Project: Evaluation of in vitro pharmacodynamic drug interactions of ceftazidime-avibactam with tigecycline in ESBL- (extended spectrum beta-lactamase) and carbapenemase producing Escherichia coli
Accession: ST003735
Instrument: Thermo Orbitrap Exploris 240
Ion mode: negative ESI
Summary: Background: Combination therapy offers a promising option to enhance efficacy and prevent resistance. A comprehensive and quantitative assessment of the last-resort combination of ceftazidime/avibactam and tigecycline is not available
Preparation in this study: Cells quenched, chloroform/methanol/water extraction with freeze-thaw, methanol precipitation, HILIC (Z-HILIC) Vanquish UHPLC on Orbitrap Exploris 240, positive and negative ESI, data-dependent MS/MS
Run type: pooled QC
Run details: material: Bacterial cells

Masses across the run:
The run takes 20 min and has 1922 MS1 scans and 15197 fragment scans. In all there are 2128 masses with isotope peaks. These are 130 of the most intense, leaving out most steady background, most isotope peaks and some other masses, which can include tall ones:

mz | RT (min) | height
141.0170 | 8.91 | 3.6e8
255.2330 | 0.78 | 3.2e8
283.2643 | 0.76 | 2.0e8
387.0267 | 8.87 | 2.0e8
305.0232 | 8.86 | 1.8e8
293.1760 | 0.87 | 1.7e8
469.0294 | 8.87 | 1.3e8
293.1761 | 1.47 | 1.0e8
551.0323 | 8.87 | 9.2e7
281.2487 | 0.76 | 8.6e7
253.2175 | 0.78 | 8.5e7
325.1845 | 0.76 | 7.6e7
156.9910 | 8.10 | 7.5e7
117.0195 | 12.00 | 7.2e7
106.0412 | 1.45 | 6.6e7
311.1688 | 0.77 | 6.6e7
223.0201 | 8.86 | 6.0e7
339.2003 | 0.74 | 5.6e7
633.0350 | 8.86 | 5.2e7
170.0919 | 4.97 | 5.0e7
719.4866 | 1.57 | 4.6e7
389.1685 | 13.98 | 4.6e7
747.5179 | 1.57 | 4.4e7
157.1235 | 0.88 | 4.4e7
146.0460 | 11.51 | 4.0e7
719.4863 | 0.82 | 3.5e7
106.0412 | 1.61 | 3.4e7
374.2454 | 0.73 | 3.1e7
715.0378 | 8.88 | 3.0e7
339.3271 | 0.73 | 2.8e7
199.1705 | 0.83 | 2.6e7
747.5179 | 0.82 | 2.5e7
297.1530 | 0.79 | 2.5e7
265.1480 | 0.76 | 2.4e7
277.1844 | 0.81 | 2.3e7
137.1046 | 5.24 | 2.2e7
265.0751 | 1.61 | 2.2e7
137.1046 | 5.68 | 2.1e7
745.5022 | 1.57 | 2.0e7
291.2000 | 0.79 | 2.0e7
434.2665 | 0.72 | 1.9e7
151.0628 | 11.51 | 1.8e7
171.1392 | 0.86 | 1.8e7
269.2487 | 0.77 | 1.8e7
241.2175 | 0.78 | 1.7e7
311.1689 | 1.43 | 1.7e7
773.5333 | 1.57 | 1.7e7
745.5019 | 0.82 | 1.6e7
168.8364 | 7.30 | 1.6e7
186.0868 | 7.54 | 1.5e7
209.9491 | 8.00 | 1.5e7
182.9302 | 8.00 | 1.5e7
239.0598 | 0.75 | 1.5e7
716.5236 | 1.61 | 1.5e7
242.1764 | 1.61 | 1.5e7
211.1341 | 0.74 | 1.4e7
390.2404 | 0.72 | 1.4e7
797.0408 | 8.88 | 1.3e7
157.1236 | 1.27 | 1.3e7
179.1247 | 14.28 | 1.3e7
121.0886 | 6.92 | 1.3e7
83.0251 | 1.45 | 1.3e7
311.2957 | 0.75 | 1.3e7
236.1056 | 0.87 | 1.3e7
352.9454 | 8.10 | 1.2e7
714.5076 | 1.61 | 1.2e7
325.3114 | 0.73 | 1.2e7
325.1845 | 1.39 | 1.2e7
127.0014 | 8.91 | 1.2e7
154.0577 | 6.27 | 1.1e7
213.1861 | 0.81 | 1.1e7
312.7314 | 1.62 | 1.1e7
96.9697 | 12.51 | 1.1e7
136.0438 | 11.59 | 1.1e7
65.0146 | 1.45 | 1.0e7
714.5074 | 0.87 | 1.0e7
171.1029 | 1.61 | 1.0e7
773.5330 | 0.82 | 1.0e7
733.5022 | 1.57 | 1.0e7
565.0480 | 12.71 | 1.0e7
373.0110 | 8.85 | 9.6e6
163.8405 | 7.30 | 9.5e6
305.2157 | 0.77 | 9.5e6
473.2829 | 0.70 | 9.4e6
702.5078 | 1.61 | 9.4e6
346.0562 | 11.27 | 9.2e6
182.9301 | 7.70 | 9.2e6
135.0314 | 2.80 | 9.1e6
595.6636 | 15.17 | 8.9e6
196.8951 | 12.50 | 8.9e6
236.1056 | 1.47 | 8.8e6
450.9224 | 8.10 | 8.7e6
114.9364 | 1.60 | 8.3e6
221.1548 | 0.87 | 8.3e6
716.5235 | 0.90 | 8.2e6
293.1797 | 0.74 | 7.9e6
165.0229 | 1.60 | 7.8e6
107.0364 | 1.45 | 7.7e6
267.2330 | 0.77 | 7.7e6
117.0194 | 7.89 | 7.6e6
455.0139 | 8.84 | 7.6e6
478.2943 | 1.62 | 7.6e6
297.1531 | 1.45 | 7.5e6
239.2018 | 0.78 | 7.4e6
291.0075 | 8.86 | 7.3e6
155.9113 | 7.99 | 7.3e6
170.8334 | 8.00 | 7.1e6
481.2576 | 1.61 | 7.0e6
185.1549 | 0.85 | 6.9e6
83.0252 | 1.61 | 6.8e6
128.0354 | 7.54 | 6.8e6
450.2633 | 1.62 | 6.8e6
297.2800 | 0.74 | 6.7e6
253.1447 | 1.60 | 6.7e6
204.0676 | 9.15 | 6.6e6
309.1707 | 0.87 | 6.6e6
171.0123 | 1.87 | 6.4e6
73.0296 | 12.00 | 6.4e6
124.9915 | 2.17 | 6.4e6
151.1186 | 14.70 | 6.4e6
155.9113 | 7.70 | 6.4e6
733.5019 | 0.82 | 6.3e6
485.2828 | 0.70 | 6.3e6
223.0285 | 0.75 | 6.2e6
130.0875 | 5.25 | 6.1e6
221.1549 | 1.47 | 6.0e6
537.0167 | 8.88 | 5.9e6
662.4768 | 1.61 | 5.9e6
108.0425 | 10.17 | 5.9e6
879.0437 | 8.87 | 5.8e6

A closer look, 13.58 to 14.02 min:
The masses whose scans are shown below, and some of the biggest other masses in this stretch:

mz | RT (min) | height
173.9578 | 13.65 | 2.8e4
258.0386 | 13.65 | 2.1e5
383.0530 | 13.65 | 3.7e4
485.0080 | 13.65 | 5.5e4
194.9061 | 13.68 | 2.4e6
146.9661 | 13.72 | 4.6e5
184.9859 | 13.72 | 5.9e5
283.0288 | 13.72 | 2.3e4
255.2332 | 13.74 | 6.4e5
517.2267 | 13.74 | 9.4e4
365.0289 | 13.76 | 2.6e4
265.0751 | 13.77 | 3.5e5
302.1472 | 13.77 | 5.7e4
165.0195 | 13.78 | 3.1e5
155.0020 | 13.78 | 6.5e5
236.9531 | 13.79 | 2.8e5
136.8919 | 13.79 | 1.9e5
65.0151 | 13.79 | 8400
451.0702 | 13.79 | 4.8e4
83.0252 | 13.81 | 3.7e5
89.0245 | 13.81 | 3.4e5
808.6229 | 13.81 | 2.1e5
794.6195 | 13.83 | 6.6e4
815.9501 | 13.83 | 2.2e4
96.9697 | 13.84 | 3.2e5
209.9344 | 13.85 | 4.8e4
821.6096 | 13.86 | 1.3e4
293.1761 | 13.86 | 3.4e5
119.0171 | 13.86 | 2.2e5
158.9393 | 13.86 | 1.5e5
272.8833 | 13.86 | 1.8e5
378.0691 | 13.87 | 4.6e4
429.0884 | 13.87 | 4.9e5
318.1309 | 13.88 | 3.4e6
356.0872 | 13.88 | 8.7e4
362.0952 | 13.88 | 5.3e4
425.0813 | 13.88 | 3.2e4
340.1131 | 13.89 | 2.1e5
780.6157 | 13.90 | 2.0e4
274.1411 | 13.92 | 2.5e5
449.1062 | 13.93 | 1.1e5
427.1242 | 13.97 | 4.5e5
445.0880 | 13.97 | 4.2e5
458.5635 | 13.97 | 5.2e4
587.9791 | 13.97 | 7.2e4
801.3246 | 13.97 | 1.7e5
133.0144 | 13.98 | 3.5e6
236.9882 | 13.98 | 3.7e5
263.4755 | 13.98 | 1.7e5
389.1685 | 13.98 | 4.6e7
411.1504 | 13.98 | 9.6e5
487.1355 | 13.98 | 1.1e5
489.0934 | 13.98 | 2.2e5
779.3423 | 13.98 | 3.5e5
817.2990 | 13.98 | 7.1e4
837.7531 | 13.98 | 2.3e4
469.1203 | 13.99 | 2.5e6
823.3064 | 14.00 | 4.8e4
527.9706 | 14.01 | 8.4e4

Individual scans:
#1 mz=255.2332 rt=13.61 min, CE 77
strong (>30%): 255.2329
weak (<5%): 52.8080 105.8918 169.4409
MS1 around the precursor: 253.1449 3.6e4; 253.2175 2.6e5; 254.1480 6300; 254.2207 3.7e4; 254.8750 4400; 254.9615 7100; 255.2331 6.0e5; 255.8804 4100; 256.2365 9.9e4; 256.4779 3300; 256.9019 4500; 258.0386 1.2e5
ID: Ion formula probably C16H31O2-. A better scan would help confirm this.

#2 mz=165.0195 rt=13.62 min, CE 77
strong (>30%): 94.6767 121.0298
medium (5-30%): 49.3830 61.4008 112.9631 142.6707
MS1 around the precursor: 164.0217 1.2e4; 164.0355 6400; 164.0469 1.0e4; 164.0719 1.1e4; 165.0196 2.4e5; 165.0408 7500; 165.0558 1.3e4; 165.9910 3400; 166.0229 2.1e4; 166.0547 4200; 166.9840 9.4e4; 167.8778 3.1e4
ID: Losses from the precursor: CO2 to 121.0298. Composition C8H5O4-; not identified further. A better scan would help confirm this. Much of the strong signal is not assigned to this ion.

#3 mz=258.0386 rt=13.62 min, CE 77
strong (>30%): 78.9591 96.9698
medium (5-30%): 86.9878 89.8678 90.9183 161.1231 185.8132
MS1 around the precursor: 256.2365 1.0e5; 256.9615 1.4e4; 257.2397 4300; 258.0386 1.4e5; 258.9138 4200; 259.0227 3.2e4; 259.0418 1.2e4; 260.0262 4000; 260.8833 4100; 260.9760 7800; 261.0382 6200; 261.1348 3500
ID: [M-H]- of C6H14NO8P; best candidate, uncertain: Glucosamine-1P, NC1C(OP(=O)(O)O)OC(CO)C(O)C1O.
Possible structures for C6H14NO8P [M-H]- (probability):
- Glucosamine-1P, NC1C(OP(=O)(O)O)OC(CO)C(O)C1O 0.53
- Glucosamine 6-phosphate, NC1C(O)OC(COP(=O)(O)O)C(O)C1O 0.19
- Aminofructose 6-phosphate, NC1C(O)C(COP(=O)(O)O)OC1(O)CO 0.04
- not listed 0.24

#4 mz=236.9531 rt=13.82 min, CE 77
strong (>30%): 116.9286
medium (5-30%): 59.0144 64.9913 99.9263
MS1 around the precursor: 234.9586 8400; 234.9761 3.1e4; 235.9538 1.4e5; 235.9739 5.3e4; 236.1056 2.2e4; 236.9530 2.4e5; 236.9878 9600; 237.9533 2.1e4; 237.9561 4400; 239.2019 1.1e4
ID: Likely inorganic or metal-containing ion. A better scan would help confirm this.

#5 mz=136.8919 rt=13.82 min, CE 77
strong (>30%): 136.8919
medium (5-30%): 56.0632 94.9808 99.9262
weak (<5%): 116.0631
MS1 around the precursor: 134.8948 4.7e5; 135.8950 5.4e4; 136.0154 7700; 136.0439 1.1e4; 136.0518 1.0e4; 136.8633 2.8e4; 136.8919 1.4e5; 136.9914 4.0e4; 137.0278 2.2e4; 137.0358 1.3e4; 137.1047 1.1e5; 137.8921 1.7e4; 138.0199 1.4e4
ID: Likely inorganic or metal-containing ion. The spectrum may be mixed.

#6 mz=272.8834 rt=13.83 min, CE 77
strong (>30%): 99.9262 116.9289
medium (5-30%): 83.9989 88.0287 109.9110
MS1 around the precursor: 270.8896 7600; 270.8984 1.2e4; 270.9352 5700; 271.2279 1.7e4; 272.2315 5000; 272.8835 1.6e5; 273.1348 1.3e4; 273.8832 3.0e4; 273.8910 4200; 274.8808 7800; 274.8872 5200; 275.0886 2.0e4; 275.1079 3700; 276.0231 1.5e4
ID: Likely inorganic or metal-containing ion.

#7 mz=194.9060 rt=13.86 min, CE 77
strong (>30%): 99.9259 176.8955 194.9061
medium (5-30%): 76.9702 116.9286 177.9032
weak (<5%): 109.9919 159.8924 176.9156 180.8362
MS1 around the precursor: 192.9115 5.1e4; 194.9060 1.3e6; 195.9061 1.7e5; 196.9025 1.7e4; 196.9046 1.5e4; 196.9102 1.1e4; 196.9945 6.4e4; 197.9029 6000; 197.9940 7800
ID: Likely inorganic or metal-containing ion.

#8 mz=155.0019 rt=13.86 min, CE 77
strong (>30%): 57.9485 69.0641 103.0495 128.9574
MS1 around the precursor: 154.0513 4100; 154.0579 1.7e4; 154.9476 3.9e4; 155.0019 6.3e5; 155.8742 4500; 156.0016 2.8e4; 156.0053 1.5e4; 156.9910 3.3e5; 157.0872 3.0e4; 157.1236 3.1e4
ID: Ion formula probably C3H7O5S-. A better scan would help confirm this. Much of the strong signal is not assigned to this ion.

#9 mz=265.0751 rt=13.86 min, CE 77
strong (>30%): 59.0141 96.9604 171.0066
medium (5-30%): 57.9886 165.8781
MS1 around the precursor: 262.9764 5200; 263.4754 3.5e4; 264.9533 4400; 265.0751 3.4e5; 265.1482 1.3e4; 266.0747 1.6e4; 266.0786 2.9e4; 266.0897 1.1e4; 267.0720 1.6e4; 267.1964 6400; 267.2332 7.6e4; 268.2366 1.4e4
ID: Composition C10H17O6S-; not identified further. A better scan would help confirm this.

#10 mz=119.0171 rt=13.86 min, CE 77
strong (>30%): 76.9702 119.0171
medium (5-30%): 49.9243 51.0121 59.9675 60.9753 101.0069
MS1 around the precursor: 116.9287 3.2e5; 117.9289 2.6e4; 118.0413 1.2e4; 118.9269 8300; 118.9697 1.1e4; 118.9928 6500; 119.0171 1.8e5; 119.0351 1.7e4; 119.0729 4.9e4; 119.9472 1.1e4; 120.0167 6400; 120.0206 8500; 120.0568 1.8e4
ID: Losses from the precursor: H2O to 101.0069, C3H6 to 76.9702. Ion formula probably C4H7O2S-. Likely class: Sulfonyls.

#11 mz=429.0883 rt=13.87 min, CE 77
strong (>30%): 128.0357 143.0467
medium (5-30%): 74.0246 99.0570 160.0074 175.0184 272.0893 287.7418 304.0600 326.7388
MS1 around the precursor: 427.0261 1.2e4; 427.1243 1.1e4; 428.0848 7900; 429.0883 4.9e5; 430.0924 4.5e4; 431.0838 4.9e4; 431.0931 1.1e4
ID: Ranked ion formulas (unconfirmed): C19H17N4O6S-, score 0.18.

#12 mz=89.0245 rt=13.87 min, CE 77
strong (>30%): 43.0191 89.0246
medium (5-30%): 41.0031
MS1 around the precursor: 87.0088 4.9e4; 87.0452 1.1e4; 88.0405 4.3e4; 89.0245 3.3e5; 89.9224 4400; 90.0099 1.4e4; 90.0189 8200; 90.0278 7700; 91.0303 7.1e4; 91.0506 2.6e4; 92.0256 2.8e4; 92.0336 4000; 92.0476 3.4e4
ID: Composition C3H5O3-; not identified further.

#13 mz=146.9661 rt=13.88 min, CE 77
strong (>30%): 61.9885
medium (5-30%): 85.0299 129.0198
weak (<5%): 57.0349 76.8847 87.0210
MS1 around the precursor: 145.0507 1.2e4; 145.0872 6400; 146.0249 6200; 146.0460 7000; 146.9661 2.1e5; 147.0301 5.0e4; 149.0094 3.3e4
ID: Not annotated.

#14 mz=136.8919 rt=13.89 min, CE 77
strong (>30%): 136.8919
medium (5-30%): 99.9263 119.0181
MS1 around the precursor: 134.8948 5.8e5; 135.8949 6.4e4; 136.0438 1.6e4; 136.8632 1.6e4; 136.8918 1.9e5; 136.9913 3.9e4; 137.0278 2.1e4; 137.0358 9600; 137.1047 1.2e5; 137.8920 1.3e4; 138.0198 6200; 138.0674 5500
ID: Likely inorganic or metal-containing ion. A better scan would help confirm this. The spectrum may be mixed.

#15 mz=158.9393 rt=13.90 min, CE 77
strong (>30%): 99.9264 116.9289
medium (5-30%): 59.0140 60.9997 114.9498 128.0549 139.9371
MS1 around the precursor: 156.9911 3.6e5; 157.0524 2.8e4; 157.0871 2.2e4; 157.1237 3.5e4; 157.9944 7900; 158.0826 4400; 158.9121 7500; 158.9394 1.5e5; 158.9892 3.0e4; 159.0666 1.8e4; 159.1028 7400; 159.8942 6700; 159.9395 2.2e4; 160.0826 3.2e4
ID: Likely inorganic or metal-containing ion.

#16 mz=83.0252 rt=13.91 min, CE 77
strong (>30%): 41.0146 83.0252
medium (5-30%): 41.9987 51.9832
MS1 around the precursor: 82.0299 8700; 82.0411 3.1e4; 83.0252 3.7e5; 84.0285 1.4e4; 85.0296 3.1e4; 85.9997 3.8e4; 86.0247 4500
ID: Composition C3H3N2O-; not identified further.
Possible structures for C3H4N2O [M-H]- (probability):
- 1,3-Dihydroimidazol-2-one, O=c1[nH]cc[nH]1 0.28
- Cyanoacetamide, N#CCC(N)=O 0.05
- 4H-1,3-oxazol-5-imine, N=C1CN=CO1 0.04
- not listed 0.63

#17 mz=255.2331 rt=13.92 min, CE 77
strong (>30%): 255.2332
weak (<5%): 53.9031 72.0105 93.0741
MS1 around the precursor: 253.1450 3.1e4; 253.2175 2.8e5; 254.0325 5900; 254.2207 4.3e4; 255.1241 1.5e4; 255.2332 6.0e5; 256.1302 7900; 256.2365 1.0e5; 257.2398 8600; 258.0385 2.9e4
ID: Composition C16H31O2-; not identified further.

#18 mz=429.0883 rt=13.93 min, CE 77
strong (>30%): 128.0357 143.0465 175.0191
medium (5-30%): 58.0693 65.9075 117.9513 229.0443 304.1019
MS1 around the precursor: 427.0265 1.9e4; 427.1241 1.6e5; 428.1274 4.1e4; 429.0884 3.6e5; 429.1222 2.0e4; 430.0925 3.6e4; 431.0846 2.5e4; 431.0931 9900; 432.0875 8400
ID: Unknown.

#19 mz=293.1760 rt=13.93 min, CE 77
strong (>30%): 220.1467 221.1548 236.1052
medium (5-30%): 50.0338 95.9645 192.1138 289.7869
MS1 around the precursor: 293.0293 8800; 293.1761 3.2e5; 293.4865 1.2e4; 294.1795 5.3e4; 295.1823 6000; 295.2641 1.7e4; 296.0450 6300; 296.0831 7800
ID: Ranked ion formulas (unconfirmed): C17H25O4-, score 0.90. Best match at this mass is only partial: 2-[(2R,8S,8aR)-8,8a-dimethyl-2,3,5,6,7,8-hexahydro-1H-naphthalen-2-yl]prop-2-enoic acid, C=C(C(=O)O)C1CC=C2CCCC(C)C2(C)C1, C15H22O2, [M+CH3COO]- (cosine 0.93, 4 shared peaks).

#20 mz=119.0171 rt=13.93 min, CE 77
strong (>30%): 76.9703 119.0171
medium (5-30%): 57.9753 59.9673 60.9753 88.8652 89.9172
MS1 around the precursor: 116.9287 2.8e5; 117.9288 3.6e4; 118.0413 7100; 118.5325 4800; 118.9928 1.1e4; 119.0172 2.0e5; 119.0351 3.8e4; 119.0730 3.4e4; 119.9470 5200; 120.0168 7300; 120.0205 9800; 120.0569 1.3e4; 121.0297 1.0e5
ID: Losses from the precursor: C3H6 to 76.9703. Ion formula probably C4H7O2S-. Likely class: Sulfonyls.

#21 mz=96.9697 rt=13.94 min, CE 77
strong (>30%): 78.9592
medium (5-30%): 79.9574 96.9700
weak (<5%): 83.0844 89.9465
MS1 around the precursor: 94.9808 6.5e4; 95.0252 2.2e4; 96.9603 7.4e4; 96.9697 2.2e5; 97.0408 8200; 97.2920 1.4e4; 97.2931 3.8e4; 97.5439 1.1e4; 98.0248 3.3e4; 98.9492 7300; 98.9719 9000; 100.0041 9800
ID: Losses from the precursor: H2O to 78.9592. Ion formula probably CH2ClO3-.
Possible structures for CH3ClO3 [M-H]- (probability):
- chloromethanetriol, OC(O)(O)Cl 0.26
- not listed 0.74

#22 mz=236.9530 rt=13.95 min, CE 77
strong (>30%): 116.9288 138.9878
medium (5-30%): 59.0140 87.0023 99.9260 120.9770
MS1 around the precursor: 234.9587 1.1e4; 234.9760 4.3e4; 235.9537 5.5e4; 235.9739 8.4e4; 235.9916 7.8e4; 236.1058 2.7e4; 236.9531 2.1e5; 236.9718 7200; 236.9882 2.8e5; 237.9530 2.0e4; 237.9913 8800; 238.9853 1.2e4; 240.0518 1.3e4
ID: Likely inorganic or metal-containing ion. The spectrum may be mixed.

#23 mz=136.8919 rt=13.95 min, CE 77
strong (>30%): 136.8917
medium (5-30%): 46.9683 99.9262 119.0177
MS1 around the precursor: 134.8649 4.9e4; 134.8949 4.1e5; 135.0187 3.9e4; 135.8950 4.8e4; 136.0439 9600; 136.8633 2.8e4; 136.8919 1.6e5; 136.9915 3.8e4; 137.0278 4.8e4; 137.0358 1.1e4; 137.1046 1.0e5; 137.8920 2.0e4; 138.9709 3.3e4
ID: Likely inorganic or metal-containing ion. A better scan would help confirm this. The spectrum may be mixed.

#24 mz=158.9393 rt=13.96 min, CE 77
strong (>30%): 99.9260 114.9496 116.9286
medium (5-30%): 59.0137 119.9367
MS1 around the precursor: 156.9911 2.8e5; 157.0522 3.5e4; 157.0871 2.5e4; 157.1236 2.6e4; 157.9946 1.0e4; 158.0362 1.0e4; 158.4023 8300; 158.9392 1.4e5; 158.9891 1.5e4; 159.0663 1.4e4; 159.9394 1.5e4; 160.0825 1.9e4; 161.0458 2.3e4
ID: Likely inorganic or metal-containing ion.

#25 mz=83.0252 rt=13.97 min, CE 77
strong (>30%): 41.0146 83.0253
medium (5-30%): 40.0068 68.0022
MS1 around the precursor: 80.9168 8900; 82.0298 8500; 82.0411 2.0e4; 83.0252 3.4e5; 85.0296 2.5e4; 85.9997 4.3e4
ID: Ion C3H3N2O-, likely [M-H]- of C3H4N2O; structure open.
Possible structures for C3H4N2O [M-H]- (probability):
- N-cyanoacetamide, CC(=O)NC#N 0.43
- not listed 0.57

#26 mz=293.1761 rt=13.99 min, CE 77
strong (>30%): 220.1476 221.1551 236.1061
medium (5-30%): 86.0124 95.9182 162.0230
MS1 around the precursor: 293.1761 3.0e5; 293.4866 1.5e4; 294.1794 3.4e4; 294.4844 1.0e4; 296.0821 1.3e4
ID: Level 4: C17H25O4-.

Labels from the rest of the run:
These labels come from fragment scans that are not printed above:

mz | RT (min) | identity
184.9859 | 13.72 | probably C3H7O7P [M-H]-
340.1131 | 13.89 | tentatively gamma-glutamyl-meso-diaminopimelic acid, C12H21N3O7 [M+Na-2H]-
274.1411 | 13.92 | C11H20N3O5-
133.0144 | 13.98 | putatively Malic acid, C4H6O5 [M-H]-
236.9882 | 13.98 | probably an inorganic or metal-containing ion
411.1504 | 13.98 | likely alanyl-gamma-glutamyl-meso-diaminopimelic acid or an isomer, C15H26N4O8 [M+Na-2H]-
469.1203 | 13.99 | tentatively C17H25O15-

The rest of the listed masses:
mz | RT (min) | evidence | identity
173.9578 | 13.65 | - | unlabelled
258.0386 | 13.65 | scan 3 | tentatively Glucosamine-1P, C6H14NO8P [M-H]-
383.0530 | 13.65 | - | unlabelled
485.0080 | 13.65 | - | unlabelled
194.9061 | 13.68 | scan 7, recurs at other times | probably an inorganic or metal-containing ion (perhaps background, or a peak's tail)
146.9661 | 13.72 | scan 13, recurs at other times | unlabelled (perhaps background, or a peak's tail)
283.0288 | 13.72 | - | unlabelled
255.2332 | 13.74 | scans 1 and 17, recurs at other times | tentatively C16H31O2- (perhaps background, or a peak's tail)
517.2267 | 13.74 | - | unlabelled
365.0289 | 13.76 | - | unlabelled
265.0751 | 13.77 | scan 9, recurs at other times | probably C10H17O6S- (perhaps background, or a peak's tail)
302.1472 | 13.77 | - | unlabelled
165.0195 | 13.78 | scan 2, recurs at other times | probably C8H5O4- (the spectrum may be mixed) (perhaps background, or a peak's tail)
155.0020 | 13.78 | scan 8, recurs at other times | tentatively C3H7O5S- (the spectrum may be mixed) (perhaps background, or a peak's tail)
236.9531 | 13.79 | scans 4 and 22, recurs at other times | probably an inorganic or metal-containing ion (perhaps background, or a peak's tail)
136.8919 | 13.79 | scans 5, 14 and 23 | probably an inorganic or metal-containing ion
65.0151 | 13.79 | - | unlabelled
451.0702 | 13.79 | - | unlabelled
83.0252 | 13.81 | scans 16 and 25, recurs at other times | probably C3H4N2O [M-H]- (perhaps background, or a peak's tail)
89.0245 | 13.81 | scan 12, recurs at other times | C3H5O3- (perhaps background, or a peak's tail)
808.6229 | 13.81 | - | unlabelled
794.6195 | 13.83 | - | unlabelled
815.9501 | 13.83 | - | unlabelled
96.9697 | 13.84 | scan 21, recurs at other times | tentatively CH2ClO3- (perhaps background, or a peak's tail)
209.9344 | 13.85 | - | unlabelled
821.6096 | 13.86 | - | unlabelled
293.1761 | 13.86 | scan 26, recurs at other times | C17H25O4- (perhaps background, or a peak's tail)
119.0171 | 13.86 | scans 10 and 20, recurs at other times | tentatively C4H7O2S- (perhaps background, or a peak's tail)
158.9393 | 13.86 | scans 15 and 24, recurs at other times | probably an inorganic or metal-containing ion (perhaps background, or a peak's tail)
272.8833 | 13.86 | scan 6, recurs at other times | probably an inorganic or metal-containing ion (perhaps background, or a peak's tail)
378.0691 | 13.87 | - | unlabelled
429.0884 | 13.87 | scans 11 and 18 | unlabelled
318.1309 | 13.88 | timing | probably [M-H]- of the molecule that gives 340.1131 (tentatively gamma-glutamyl-meso-diaminopimelic acid)
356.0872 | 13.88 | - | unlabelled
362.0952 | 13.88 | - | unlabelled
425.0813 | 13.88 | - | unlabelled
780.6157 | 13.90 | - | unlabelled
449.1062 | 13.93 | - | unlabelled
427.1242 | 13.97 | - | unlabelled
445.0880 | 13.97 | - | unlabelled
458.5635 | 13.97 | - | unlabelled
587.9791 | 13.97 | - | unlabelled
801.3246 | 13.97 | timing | probably [2M+Na-2H]- of the molecule that gives 411.1504 (C15H26N4O8)
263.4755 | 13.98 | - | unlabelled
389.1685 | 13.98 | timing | probably [M-H]- of the molecule that gives 411.1504 (C15H26N4O8)
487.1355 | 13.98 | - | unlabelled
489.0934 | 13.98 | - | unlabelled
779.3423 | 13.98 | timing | probably [2M-H]- of the molecule that gives 411.1504 (C15H26N4O8)
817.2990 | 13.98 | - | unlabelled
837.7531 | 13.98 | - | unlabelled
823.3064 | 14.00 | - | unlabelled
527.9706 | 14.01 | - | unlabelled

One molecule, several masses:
- At 13.89 min, 2 masses probably come from one molecule, tentatively gamma-glutamyl-meso-diaminopimelic acid (C12H21N3O7): 340.1131 [M+Na-2H]- and 318.1309 [M-H]-.
- At 13.98 min, 4 masses probably come from one molecule, likely alanyl-gamma-glutamyl-meso-diaminopimelic acid or an isomer (C15H26N4O8): 411.1504 [M+Na-2H]-, 389.1685 [M-H]-, 779.3423 [2M-H]- and 801.3246 [2M+Na-2H]-.